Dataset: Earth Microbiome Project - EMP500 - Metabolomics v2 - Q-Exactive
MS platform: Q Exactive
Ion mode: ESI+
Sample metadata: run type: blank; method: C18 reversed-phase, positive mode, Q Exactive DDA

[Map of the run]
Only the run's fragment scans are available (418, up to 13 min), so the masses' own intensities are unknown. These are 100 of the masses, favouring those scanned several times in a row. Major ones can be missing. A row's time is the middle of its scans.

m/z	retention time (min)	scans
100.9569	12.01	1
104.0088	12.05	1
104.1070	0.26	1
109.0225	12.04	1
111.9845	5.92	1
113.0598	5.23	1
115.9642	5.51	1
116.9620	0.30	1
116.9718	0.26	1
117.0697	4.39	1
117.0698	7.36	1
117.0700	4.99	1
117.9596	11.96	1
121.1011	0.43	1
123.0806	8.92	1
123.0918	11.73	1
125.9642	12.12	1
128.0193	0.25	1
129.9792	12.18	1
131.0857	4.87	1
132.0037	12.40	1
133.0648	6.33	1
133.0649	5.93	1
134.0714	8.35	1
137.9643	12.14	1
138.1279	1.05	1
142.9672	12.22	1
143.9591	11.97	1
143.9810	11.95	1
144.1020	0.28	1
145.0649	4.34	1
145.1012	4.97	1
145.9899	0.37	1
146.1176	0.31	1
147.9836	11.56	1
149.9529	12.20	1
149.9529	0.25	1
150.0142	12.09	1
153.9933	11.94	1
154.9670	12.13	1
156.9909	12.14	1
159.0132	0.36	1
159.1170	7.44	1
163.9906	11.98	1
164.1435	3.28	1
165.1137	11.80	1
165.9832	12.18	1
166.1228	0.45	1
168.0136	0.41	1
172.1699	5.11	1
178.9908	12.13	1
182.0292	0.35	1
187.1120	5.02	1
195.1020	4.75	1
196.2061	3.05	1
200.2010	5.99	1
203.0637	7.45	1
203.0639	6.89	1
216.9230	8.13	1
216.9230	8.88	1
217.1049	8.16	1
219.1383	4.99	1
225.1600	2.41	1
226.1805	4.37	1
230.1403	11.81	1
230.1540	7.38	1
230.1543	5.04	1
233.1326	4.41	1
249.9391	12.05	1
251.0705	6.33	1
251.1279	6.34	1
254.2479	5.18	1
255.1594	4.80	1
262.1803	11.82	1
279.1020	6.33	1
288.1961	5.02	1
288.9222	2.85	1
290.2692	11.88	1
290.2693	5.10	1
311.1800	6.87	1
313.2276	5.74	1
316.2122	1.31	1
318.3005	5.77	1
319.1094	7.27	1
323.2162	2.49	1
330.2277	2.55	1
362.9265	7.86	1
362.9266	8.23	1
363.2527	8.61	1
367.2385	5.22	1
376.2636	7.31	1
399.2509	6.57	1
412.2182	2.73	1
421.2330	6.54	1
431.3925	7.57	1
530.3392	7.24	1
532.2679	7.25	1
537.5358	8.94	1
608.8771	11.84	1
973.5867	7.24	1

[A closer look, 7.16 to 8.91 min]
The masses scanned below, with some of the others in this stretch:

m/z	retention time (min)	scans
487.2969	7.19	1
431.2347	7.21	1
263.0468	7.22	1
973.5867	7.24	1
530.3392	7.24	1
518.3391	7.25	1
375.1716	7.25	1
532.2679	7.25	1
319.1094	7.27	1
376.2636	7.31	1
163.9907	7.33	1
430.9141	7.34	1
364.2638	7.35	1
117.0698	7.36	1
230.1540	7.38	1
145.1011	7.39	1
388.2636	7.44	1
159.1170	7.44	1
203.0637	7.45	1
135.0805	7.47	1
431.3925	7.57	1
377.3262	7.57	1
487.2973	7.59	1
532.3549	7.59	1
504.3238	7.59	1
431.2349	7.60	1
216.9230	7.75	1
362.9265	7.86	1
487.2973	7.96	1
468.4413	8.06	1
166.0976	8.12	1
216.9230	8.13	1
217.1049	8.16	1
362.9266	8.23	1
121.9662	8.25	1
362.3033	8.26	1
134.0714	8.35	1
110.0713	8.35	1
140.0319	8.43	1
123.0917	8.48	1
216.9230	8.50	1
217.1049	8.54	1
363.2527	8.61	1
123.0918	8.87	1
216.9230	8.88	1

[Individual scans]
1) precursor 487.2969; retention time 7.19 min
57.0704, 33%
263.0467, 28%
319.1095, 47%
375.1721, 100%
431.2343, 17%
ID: Tentatively CC(C)(C)c1cc2c(c(C(C)(C)C)c1)OP(=O)(O)Oc1c(cc(C(C)(C)C)cc1C(C)(C)C)C2 (C29H43O4P, [M+H]+). Confidence 0.54. Class: Organic phosphoric acids and derivatives.
Ranked candidates for C29H43O4P [M+H]+:
- CC(C)(C)c1cc2c(c(C(C)(C)C)c1)OP(=O)(O)Oc1c(cc(C(C)(C)C)cc1C(C)(C)C)C2 (54%)
- CC(C)(C)c1ccc2c(C(C)(C)C)c1Cc1c(C(C)(C)C)ccc(c1C(C)(C)C)OP(=O)(O)O2 (4%)
- COP1(=O)Oc2c(cc(C(C)(C)C)cc2C(C)(C)C)-c2cc(C(C)(C)C)cc(C(C)(C)C)c2O1 (4%)
- CC(C)(C)c1cc2c(c(C(C)(C)C)c1)Cc1c(cc(C(C)(C)C)cc1C(C)(C)C)OP(=O)(O)O2 (4%)
- something else (34%)
Assigned peaks:
- 57.0704: C4H9+
- 263.0467: C13H12O4P+
- 319.1095: C17H20O4P+
- 375.1721: C21H28O4P+
- 431.2343: C25H36O4P+ (C4H8 lost)

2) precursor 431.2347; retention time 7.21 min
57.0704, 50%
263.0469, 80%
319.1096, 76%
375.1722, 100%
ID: Best ion formula, uncertain: C25H36O4P+. A better scan would help confirm this. Confidence 0.79.
Assigned peaks:
- 57.0704: C4H9+
- 263.0469: C13H12O4P+
- 319.1096: C17H20O4P+
- 375.1722: C21H28O4P+ (C4H8 lost)

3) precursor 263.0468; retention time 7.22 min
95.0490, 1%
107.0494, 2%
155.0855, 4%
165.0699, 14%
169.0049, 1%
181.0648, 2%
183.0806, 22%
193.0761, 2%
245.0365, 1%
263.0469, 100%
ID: C13H12O4P+; most likely C13H11O4P as [M+H]+. No structure assigned. Confidence 0.80.
Ranked candidates for C13H11O4P [M+H]+:
- 9H-fluoren-1-yl dihydrogen phosphate, O=P(O)(O)Oc1cccc2c1Cc1ccccc1-2 (17%)
- 11-hydroxy-5H-benzo[d][1,3,2]benzodioxaphosphocine 11-oxide, O=P1(O)Oc2ccccc2Cc2ccccc2O1 (8%)
- O=P1(O)Oc2ccccc2C(c2ccccc2)O1 (in silico) (4%)
- something else (71%)
Assigned peaks:
- 95.0490: C6H7O+
- 107.0494: C7H7O+
- 155.0855: C12H11+
- 165.0699: C13H9+ (H3PO4 lost)
- 169.0049: C7H6O3P+ (C6H6O lost)
- 181.0648: C13H9O+ (H3O3P lost)
- 183.0806: C13H11O+ (HPO3 lost)
- 245.0365: C13H10O3P+ (H2O lost)
- 263.0469: C13H12O4P+ precursor

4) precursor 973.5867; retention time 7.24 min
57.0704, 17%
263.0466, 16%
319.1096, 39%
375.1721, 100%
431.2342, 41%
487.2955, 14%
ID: Appears at about the same time as scan 1, and the two masses fit one molecule, C29H43O4P, as [M+H]+ there and [2M+H]+ here. So this ion is probably C58H87O8P2+.
Assigned peaks:
- 57.0704: C4H9+
- 263.0466: C13H12O4P+
- 319.1096: C17H20O4P+
- 375.1721: C21H28O4P+
- 431.2342: C25H36O4P+

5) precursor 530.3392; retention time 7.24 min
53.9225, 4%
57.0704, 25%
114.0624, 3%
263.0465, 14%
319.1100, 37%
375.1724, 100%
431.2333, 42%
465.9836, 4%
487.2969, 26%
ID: Formula candidates: C31H49NO4P+, score 0.75. Top candidate: [M+H]+ of C31H48NO4P. If C31H49NO4P+: fragment formulas: 487.2969 C29H44O4P+, 431.2333 C25H36O4P+, 375.1724 C21H28O4P+, 319.1100 C17H20O4P+, 263.0465 C13H12O4P+, 57.0704 C4H9+.

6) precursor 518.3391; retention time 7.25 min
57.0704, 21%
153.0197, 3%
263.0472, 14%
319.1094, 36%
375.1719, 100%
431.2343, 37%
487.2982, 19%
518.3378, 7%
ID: Precursor loses CH5N to 487.2982. Small ions: 57.0704 C4H9+.

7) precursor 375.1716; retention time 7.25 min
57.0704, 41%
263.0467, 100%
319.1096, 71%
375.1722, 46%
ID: Best ion formula, uncertain: C21H28O4P+. Confidence 0.70.
Ranked candidates for C21H27O4P [M+H]+:
- CC(C)(C)c1ccc2c(c1)Cc1cc(C(C)(C)C)ccc1OP(=O)(O)O2 (18%)
- CC(C)(C)c1cc(CP2(=O)Oc3ccccc3O2)cc(C(C)(C)C)c1O (3%)
- something else (79%)
Assigned peaks:
- 57.0704: C4H9+
- 263.0467: C13H12O4P+
- 319.1096: C17H20O4P+ (C4H8 lost)
- 375.1722: C21H28O4P+ precursor

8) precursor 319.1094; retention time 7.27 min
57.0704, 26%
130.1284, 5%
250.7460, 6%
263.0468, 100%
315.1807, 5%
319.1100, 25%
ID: Precursor loses C4H8 to 263.0468. Formula candidates: C17H20O4P+, score 0.53; C18H20ClO3+, score 0.16. Top candidate: [M+H]+ of C17H19O4P. If C17H20O4P+: peaks explained: 263.0468 C13H12O4P+, 57.0704 C4H9+.

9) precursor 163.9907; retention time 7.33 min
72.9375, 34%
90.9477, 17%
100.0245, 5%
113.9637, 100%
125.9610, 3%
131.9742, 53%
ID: Likely inorganic or metal-containing ion. Confidence 0.80.

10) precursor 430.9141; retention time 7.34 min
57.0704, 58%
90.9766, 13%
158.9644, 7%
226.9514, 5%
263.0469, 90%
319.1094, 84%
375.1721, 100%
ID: Likely salt cluster ion. Confidence 0.79.

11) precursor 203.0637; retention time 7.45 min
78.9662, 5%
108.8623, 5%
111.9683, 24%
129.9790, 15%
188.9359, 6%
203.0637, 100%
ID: Best ion formula, uncertain: C11H11N2S+.

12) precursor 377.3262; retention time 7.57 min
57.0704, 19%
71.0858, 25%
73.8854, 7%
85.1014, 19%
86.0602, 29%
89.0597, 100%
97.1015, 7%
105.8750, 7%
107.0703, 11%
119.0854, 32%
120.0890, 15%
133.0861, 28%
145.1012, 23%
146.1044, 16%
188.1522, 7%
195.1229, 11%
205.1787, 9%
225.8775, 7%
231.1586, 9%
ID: [M+H]+ of C21H44O5; a weak lead is 2-[2-[2-(2-tridecoxyethoxy)ethoxy]ethoxy]ethanol, CCCCCCCCCCCCCOCCOCCOCCOCCO or something close to it. Confidence 0.54. Class: Organooxygen compounds.
Assigned peaks:
- 57.0704: C4H9+
- 71.0858: C5H11+
- 85.1014: C6H13+
- 97.1015: C7H13+
- 107.0703: C4H11O3+
- 119.0854: C9H11+
- 145.1012: C11H13+
- 195.1229: C8H19O5+

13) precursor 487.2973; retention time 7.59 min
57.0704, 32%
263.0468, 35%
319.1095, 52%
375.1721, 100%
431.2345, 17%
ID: Tentatively CC(C)(C)c1cc2c(c(C(C)(C)C)c1)OP(=O)(O)Oc1c(cc(C(C)(C)C)cc1C(C)(C)C)C2 (C29H43O4P, [M+H]+). Confidence 0.54. Class: Organic phosphoric acids and derivatives.
Ranked candidates for C29H43O4P [M+H]+:
- CC(C)(C)c1cc2c(c(C(C)(C)C)c1)OP(=O)(O)Oc1c(cc(C(C)(C)C)cc1C(C)(C)C)C2 (54%)
- CC(C)(C)c1ccc2c(C(C)(C)C)c1Cc1c(C(C)(C)C)ccc(c1C(C)(C)C)OP(=O)(O)O2 (4%)
- COP1(=O)Oc2c(cc(C(C)(C)C)cc2C(C)(C)C)-c2cc(C(C)(C)C)cc(C(C)(C)C)c2O1 (4%)
- CC(C)(C)c1cc2c(c(C(C)(C)C)c1)Cc1c(cc(C(C)(C)C)cc1C(C)(C)C)OP(=O)(O)O2 (4%)
- something else (34%)
Assigned peaks:
- 57.0704: C4H9+
- 263.0468: C13H12O4P+
- 319.1095: C17H20O4P+
- 375.1721: C21H28O4P+
- 431.2345: C25H36O4P+ (C4H8 lost)

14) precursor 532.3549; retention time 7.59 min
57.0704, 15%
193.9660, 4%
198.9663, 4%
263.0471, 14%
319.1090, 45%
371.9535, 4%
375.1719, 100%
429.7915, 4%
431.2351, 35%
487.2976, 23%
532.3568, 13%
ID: Precursor loses C2H7N to 487.2976. Formula candidates: C31H51NO4P+, score 0.89. Top candidate: [M+H]+ of C31H50NO4P. If C31H51NO4P+: fragments: 487.2976 C29H44O4P+, 431.2351 C25H36O4P+, 375.1719 C21H28O4P+, 319.1090 C17H20O4P+, 263.0471 C13H12O4P+, 57.0704 C4H9+.

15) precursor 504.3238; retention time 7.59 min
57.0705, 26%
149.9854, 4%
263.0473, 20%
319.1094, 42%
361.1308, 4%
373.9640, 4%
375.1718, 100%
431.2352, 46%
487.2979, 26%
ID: Appears at about the same time as scan 13, and together they fit one molecule, C29H43O4P, as [M+H]+ there and [M+NH4]+ here. Tentatively CC(C)(C)c1cc2c(c(C(C)(C)C)c1)OP(=O)(O)Oc1c(cc(C(C)(C)C)cc1C(C)(C)C)C2 (C29H43O4P, [M+NH4]+). Confidence 0.62.
Ranked candidates for C29H43O4P [M+NH4]+:
- CC(C)(C)c1cc2c(c(C(C)(C)C)c1)OP(=O)(O)Oc1c(cc(C(C)(C)C)cc1C(C)(C)C)C2 (62%)
- something else (38%)
Assigned peaks:
- 57.0705: C4H9+
- 263.0473: C13H12O4P+
- 319.1094: C17H20O4P+
- 375.1718: C21H28O4P+
- 431.2352: C25H36O4P+ (C4H11N lost)
- 487.2979: C29H44O4P+ (NH3 lost)

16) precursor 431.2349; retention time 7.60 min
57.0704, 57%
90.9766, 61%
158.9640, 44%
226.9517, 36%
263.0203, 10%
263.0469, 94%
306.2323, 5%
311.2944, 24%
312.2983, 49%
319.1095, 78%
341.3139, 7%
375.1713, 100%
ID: Best ion formula, uncertain: C25H36O4P+. A better scan would help confirm this. Confidence 0.78.
Assigned peaks:
- 57.0704: C4H9+
- 263.0469: C13H12O4P+
- 319.1095: C17H20O4P+
- 375.1713: C21H28O4P+ (C4H8 lost)

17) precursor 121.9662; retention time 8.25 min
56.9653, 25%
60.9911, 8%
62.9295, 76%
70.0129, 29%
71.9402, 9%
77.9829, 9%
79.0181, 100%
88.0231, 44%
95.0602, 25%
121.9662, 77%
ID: No confident match or formula.

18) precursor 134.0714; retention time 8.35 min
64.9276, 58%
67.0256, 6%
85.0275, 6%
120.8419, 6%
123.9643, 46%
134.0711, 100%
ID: Best ion formula, uncertain: C7H8N3+.

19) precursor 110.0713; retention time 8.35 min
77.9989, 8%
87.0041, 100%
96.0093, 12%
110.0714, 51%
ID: Best ion formula, uncertain: C5H8N3+. A better scan would help confirm this. Some main peaks are unassigned, so the spectrum may be mixed.

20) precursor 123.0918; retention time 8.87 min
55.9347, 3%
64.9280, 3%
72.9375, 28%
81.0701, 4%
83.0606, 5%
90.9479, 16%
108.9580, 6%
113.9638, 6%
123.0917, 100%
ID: Likely inorganic or metal-containing ion. Confidence 0.80.

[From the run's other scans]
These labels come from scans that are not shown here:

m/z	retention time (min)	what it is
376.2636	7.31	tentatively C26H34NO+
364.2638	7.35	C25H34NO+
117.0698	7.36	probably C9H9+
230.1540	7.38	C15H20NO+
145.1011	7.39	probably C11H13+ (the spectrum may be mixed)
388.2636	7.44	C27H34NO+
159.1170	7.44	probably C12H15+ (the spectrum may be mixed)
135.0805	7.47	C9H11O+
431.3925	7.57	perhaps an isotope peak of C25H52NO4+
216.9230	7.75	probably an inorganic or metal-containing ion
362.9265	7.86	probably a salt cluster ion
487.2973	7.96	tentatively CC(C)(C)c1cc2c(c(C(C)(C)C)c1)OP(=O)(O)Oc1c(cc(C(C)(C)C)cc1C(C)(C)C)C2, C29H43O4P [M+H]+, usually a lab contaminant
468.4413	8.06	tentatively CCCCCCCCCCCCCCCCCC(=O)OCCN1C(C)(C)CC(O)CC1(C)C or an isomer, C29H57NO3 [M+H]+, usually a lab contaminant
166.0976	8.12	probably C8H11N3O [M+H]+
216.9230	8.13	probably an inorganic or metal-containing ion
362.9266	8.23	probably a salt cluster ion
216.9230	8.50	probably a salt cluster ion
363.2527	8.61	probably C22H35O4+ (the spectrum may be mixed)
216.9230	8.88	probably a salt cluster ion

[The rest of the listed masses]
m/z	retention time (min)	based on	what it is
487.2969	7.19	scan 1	tentatively CC(C)(C)c1cc2c(c(C(C)(C)C)c1)OP(=O)(O)Oc1c(cc(C(C)(C)C)cc1C(C)(C)C)C2, C29H43O4P [M+H]+, usually a lab contaminant
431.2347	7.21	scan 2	tentatively C25H36O4P+
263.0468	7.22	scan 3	probably C13H11O4P [M+H]+
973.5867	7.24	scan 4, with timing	probably [2M+H]+ of the molecule that gives 487.2969 (C29H43O4P), usually a lab contaminant
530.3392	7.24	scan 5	no label
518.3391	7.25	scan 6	no label
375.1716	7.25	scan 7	tentatively C21H28O4P+
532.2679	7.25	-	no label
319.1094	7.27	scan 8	no label
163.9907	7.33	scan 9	probably an inorganic or metal-containing ion
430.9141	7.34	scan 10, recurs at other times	probably a salt cluster ion (perhaps background, or a peak's tail)
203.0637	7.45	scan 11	tentatively C11H11N2S+
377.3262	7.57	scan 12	tentatively 2-[2-[2-(2-tridecoxyethoxy)ethoxy]ethoxy]ethanol or an isomer, C21H44O5 [M+H]+, usually a lab contaminant
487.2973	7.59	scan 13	tentatively CC(C)(C)c1cc2c(c(C(C)(C)C)c1)OP(=O)(O)Oc1c(cc(C(C)(C)C)cc1C(C)(C)C)C2, C29H43O4P [M+H]+, usually a lab contaminant
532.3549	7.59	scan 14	no label
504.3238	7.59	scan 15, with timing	probably [M+NH4]+ of the molecule that gives 487.2973 (C29H43O4P), usually a lab contaminant
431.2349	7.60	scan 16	tentatively C25H36O4P+
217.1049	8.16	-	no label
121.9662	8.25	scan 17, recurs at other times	no label (perhaps background, or a peak's tail)
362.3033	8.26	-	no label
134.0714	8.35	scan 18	tentatively C7H8N3+
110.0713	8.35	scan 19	tentatively C5H8N3+ (the spectrum may be mixed)
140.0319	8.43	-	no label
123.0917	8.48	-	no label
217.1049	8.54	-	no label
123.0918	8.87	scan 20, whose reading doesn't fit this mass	no label

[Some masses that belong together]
- At 7.19 min, 2 masses probably come from one molecule, tentatively CC(C)(C)c1cc2c(c(C(C)(C)C)c1)OP(=O)(O)Oc1c(cc(C(C)(C)C)cc1C(C)(C)C)C2 (C29H43O4P), usually a lab contaminant: 487.2969 [M+H]+ and 973.5867 [2M+H]+.
- At 7.59 min, 2 masses probably come from one molecule, tentatively CC(C)(C)c1cc2c(c(C(C)(C)C)c1)OP(=O)(O)Oc1c(cc(C(C)(C)C)cc1C(C)(C)C)C2 (C29H43O4P), usually a lab contaminant: 487.2973 [M+H]+ and 504.3238 [M+NH4]+.